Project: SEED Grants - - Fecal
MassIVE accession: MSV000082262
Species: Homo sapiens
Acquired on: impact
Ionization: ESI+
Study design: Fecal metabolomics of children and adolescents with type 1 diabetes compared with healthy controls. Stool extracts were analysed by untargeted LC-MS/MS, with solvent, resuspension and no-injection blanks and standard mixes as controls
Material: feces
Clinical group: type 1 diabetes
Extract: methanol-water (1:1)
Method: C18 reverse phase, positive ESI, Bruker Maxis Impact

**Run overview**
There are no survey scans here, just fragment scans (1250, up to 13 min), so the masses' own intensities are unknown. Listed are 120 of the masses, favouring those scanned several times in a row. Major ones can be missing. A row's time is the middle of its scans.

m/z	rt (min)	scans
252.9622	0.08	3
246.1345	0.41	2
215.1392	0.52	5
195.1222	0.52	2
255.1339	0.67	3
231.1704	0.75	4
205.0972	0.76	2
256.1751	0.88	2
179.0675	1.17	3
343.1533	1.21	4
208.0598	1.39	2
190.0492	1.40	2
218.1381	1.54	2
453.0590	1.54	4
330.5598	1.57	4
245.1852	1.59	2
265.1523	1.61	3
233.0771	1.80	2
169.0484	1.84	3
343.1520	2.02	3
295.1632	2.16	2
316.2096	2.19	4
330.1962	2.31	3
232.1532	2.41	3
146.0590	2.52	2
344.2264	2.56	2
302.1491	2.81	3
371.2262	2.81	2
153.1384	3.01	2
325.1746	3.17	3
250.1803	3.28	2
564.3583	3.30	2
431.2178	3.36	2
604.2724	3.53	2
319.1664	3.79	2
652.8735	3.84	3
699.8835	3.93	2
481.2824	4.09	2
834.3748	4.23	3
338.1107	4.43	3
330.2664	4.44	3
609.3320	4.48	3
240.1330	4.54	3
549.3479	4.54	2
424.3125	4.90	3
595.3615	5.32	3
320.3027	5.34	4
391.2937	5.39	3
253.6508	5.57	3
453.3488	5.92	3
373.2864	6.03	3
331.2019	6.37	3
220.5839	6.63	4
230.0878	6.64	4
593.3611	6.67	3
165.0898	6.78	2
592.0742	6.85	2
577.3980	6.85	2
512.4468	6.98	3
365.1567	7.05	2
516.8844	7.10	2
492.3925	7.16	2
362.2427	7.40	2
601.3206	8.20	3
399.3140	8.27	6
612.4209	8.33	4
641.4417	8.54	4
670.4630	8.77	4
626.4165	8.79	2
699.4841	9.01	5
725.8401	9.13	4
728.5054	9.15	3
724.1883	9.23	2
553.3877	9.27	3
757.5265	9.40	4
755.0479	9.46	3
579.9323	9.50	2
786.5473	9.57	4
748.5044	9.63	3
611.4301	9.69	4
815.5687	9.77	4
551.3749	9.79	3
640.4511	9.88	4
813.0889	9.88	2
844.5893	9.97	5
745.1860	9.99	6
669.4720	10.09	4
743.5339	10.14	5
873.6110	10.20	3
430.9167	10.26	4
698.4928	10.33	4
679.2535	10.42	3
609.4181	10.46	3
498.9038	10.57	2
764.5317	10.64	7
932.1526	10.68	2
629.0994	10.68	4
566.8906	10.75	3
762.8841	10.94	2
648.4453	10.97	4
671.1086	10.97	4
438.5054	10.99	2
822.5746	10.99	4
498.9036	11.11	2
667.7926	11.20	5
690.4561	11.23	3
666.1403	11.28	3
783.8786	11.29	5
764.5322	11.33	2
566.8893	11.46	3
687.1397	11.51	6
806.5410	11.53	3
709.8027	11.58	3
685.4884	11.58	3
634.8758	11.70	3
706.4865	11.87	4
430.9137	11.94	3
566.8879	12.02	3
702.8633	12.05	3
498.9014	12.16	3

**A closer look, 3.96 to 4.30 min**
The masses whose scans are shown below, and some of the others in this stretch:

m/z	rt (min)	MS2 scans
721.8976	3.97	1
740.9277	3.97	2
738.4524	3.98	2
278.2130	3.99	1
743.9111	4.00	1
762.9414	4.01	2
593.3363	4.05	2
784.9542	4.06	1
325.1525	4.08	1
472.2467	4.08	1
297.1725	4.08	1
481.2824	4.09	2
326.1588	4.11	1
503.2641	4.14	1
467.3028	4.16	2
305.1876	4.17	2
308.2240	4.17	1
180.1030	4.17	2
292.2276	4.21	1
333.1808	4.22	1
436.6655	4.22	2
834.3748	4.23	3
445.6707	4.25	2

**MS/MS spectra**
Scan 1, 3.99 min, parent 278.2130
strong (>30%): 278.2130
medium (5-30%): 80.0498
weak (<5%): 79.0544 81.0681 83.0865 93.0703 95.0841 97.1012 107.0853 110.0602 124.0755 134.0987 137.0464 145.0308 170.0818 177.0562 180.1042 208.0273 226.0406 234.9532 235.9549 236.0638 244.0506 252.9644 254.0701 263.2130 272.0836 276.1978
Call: C17H28NO2+; most likely C17H27NO2 as [M+H]+. No structure assigned.
Assigned peaks: 79.0544 C6H7+ (loss of C11H21NO2) | 80.0498 C5H6N+ (loss of C12H22O2) | 81.0681 C6H9+ (loss of C11H19NO2) | 83.0865 C6H11+ (loss of C11H17NO2) | 93.0703 C7H9+ (loss of C10H19NO2) | 97.1012 C7H13+ (loss of C10H15NO2) | 107.0853 C8H11+ (loss of C9H17NO2) | 110.0602 C6H8NO+ (loss of C11H20O) | 124.0755 C7H10NO+ (loss of C10H18O) | 278.2130 precursor

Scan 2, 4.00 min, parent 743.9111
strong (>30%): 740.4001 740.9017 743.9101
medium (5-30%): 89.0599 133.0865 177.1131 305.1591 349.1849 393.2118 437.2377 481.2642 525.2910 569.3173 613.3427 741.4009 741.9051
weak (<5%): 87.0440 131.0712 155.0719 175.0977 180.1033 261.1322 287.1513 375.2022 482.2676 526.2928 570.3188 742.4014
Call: Low-mass fragments fit 89.0599 C4H9O2+, 87.0440 C4H7O2+. Possible markers: 89.0599 (polyethylene glycol unit). Formula: undetermined. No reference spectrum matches.

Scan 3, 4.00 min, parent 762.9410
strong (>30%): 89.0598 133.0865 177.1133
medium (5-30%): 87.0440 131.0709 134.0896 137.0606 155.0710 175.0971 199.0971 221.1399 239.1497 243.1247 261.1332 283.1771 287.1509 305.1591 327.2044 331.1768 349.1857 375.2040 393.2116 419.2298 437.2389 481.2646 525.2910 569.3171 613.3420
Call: Low-mass fragments fit 89.0598 C4H9O2+, 87.0440 C4H7O2+. Possible markers: 89.0598 (polyethylene glycol unit). Formula: undetermined. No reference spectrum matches.

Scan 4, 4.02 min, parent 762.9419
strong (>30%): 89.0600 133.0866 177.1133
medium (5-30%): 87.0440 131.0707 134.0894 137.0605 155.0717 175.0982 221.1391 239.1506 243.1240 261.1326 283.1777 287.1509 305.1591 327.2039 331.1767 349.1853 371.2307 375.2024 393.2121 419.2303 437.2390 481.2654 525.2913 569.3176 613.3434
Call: Low-mass fragments fit 89.0600 C4H9O2+, 87.0440 C4H7O2+. Possible markers: 89.0600 (polyethylene glycol unit). Formula: undetermined. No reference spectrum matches.

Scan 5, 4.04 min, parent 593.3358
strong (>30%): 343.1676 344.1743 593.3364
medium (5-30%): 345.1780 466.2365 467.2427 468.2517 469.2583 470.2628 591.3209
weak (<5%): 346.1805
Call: C33H45N4O6+; most likely C33H44N4O6 as [M+H]+. No structure assigned. Class: Tetrapyrroles and derivatives.
Assigned peaks: 344.1743 C22H22N3O+ | 467.2427 C28H35O6+ (loss of C5H10N4) | 469.2583 C28H37O6+ (loss of C5H8N4) | 593.3364 precursor
Chance of each structure for C33H44N4O6 [M+H]+: CCC1=C(C)C(=O)NC1CC1=NC(=Cc2[nH]c(CC3NC(=O)C(CC)C3C)c(C)c2CCC(=O)O)C(CCC(=O)O)=C1C (in silico) (0.12) | CCC=C(C)C(Cc1[nH]c(C=C2N=C(CC3NC(=O)C(C)=C3CC)C(C)=C2CCC(=O)O)c(CCC(=O)O)c1C)NC=O (0.04) | not listed (0.84)

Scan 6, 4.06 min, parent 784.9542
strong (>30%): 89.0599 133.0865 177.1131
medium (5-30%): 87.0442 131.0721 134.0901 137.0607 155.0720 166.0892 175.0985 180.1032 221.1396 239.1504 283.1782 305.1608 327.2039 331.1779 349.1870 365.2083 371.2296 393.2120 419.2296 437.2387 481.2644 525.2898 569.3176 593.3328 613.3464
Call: Low-mass fragments fit 89.0599 C4H9O2+, 87.0442 C4H7O2+. Possible markers: 89.0599 (polyethylene glycol unit). Formula: undetermined. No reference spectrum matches.

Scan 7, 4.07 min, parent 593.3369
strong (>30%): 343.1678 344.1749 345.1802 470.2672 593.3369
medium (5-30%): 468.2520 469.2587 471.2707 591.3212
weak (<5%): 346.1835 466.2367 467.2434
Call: C33H45N4O6+; most likely C33H44N4O6 as [M+H]+. No structure assigned. Class: Tetrapyrroles and derivatives. This scan alone may not settle the call.
Assigned peaks: 344.1749 C22H22N3O+ | 469.2587 C28H37O6+ (loss of C5H8N4) | 593.3369 precursor
Chance of each structure for C33H44N4O6 [M+H]+: CCC1=C(C)C(=O)NC1CC1=NC(=Cc2[nH]c(CC3NC(=O)C(CC)C3C)c(C)c2CCC(=O)O)C(CCC(=O)O)=C1C (in silico) (0.10) | CCC=C(C)C(Cc1[nH]c(C=C2N=C(CC3NC(=O)C(C)=C3CC)C(C)=C2CCC(=O)O)c(CCC(=O)O)c1C)NC=O (0.03) | not listed (0.87)

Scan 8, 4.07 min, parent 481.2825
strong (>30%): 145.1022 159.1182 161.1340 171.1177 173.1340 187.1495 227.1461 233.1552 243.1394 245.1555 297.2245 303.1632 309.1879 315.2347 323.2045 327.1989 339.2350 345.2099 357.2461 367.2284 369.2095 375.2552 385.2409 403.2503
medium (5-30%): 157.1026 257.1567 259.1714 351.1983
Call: Best ion formula, uncertain: C26H41O8+.
Assigned peaks: 145.1022 C11H13+ | 157.1026 C12H13+ | 159.1182 C12H15+ | 161.1340 C12H17+ | 171.1177 C13H15+ | 173.1340 C13H17+ | 187.1495 C14H19+ | 233.1552 C15H21O2+ | 243.1394 C16H19O2+ | 245.1555 C16H21O2+ | 259.1714 C17H23O2+ | 309.1879 C14H29O7+ (loss of C12H12O) | 315.2347 C21H31O2+ (loss of C5H10O6) | 323.2045 C15H31O7+ (loss of C11H10O) | 327.1989 C14H31O8+ (loss of C12H10) | 357.2461 C23H33O3+ (loss of C3H8O5) | 369.2095 C23H29O4+ | 375.2552 C23H35O4+ (loss of C3H6O4) | 385.2409 C24H33O4+ | 403.2503 C24H35O5+ (loss of C2H6O3)

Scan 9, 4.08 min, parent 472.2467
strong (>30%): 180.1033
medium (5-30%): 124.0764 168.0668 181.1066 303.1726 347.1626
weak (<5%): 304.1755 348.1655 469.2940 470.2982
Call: Tentative formulas, best first: C23H39NO7P+ 0.17. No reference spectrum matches.

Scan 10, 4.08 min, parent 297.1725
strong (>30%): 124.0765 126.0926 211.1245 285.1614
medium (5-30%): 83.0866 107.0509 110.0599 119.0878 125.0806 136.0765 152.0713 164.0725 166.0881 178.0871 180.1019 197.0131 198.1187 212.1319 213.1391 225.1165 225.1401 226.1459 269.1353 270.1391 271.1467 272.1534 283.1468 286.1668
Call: Low-mass fragments fit 83.0866 C6H11+. Formula: undetermined. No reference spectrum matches.

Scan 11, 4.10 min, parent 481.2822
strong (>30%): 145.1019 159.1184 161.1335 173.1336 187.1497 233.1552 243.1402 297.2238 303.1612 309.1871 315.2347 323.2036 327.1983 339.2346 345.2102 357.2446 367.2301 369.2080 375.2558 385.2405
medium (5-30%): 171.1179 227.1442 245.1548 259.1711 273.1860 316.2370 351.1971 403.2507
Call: Best ion formula, uncertain: C26H41O8+. This scan alone may not settle the call.
Assigned peaks: 145.1019 C11H13+ | 159.1184 C12H15+ | 161.1335 C12H17+ | 171.1179 C13H15+ | 173.1336 C13H17+ | 187.1497 C14H19+ | 227.1442 C16H19O+ | 233.1552 C15H21O2+ | 243.1402 C16H19O2+ | 245.1548 C16H21O2+ | 259.1711 C17H23O2+ | 273.1860 C18H25O2+ | 297.2238 C21H29O+ (loss of C5H12O7) | 303.1612 C18H23O4+ (loss of C8H18O4) | 309.1871 C14H29O7+ (loss of C12H12O) | 315.2347 C21H31O2+ (loss of C5H10O6) | 323.2036 C15H31O7+ (loss of C11H10O) | 327.1983 C14H31O8+ (loss of C12H10) | 357.2446 C23H33O3+ (loss of C3H8O5) | 369.2080 C23H29O4+ | 375.2558 C23H35O4+ (loss of C3H6O4) | 385.2405 C24H33O4+ | 403.2507 C24H35O5+ (loss of C2H6O3)

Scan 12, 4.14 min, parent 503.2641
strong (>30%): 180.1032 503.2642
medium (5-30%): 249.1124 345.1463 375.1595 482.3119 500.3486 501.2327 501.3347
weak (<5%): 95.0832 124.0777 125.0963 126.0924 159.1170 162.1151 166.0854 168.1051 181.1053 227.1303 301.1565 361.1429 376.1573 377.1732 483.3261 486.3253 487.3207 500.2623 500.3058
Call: Best ion formula, uncertain: C26H40NaO8+. Another ion of the same compound would help confirm this.

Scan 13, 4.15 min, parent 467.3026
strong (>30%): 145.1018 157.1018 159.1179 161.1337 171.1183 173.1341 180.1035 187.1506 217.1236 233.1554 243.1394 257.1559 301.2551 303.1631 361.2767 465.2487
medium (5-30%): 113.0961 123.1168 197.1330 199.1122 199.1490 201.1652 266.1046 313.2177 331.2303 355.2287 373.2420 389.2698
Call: Formula: undetermined. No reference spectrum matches.

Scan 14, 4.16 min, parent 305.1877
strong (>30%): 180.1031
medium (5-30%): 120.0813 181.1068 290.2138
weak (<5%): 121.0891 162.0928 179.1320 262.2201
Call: Tentative formulas, best first: C17H25N2O3+ 0.17. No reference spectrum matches.

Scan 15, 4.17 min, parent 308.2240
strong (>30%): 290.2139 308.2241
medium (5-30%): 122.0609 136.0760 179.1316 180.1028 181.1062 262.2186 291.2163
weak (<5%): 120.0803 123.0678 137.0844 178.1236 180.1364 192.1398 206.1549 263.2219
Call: C18H30NO3+; most likely C18H29NO3 as [M+H]+. No structure assigned.
Assigned peaks: 122.0609 C7H8NO+ (loss of C11H22O2) | 136.0760 C8H10NO+ (loss of C10H20O2) | 180.1028 C10H14NO2+ (loss of C8H16O) | 192.1398 C12H18NO+ (loss of C6H12O2) | 262.2186 C17H28NO+ (loss of CH2O2) | 290.2139 C18H28NO2+ (loss of H2O) | 308.2241 precursor

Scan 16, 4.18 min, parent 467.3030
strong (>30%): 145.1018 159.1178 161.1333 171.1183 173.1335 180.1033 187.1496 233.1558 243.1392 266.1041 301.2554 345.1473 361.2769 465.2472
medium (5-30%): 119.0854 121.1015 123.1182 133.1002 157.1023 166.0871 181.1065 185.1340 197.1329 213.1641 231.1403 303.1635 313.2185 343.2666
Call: Low-mass fragments fit 123.1182 C9H15+, 121.1015 C9H13+. Formula: undetermined. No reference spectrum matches.

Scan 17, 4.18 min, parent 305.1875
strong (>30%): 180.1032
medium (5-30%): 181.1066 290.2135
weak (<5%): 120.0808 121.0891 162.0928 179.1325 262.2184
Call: Tentative formulas, best first: C17H25N2O3+ 0.32. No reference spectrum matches.

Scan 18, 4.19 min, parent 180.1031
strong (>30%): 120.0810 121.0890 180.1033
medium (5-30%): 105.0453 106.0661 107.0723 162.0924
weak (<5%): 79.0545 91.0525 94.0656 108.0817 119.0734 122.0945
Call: Composition C10H14NO2+; not identified further. Class: Pyridines and derivatives. This scan alone may not settle the call.
Assigned peaks: 106.0661 C7H8N+ (loss of C3H6O2) | 120.0810 C8H10N+ (loss of C2H4O2) | 162.0924 C10H12NO+ (loss of H2O) | 180.1033 precursor

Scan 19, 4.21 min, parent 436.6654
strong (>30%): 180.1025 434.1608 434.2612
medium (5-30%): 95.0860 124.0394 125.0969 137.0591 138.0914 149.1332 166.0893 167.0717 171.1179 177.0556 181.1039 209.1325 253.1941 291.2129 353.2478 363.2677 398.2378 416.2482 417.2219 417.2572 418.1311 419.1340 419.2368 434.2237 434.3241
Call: Low-mass fragments fit 149.1332 C11H17+, 95.0860 C7H11+. Formula: undetermined. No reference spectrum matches.

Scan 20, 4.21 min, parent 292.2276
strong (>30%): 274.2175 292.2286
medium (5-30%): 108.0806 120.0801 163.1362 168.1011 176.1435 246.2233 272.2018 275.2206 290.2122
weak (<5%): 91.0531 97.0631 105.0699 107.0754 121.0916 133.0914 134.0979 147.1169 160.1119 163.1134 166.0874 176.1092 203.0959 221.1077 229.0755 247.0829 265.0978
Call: C18H30NO2+; most likely C18H29NO2 as [M+H]+. No structure assigned.
Assigned peaks: 108.0806 C7H10N+ (loss of C11H20O2) | 120.0801 C8H10N+ (loss of C10H20O2) | 160.1119 C11H14N+ (loss of C7H16O2) | 166.0874 C9H12NO2+ (loss of C9H18) | 168.1011 C9H14NO2+ (loss of C9H16) | 176.1435 C12H18N+ (loss of C6H12O2) | 246.2233 C17H28N+ (loss of CH2O2) | 274.2175 C18H28NO+ (loss of H2O) | 292.2286 precursor

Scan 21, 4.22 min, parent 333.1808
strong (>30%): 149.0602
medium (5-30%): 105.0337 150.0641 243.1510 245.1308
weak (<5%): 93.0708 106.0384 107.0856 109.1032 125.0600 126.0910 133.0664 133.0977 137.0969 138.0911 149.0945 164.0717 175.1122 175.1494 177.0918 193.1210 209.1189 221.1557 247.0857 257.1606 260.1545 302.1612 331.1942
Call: Composition C18H25N2O4+; not identified further.
Assigned peaks: 93.0708 C7H9+ | 105.0337 C7H5O+ | 138.0911 C8H12NO+ (loss of C10H13NO3) | 149.0602 C9H9O2+ (loss of C9H16N2O2) | 243.1510 C15H19N2O+ (loss of C3H6O3) | 245.1308 C14H17N2O2+ (loss of C4H8O2)

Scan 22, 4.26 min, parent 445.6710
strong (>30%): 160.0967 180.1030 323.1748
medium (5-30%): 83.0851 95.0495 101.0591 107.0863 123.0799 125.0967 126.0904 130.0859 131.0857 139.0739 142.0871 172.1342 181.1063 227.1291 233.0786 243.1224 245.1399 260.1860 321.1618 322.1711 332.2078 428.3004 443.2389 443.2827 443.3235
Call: Low-mass fragments fit 107.0863 C8H11+, 83.0851 C6H11+. Formula: undetermined. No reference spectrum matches.

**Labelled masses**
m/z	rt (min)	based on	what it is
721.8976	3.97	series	probably a PEG-type polymer or detergent, in a series 44.026 Da apart in neutral mass
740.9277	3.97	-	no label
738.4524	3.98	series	probably a PEG-type polymer or detergent, in a series 44.026 Da apart in neutral mass
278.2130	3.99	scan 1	probably C17H27NO2 [M+H]+
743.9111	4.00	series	probably a PEG-type polymer or detergent, in a series 44.026 Da apart in neutral mass
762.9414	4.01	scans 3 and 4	no label
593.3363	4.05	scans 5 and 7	probably C33H44N4O6 [M+H]+
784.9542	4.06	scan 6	no label
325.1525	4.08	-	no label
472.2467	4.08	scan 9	no label
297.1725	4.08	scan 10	no label
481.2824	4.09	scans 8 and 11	tentatively C26H41O8+
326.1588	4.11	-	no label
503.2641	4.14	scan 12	tentatively C26H40NaO8+
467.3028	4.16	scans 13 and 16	no label
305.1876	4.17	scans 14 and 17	no label
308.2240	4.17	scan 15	probably C18H29NO3 [M+H]+
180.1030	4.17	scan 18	probably C10H14NO2+
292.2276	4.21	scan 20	probably C18H29NO2 [M+H]+
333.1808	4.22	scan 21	C18H25N2O4+
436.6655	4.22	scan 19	no label
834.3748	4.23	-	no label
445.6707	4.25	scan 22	no label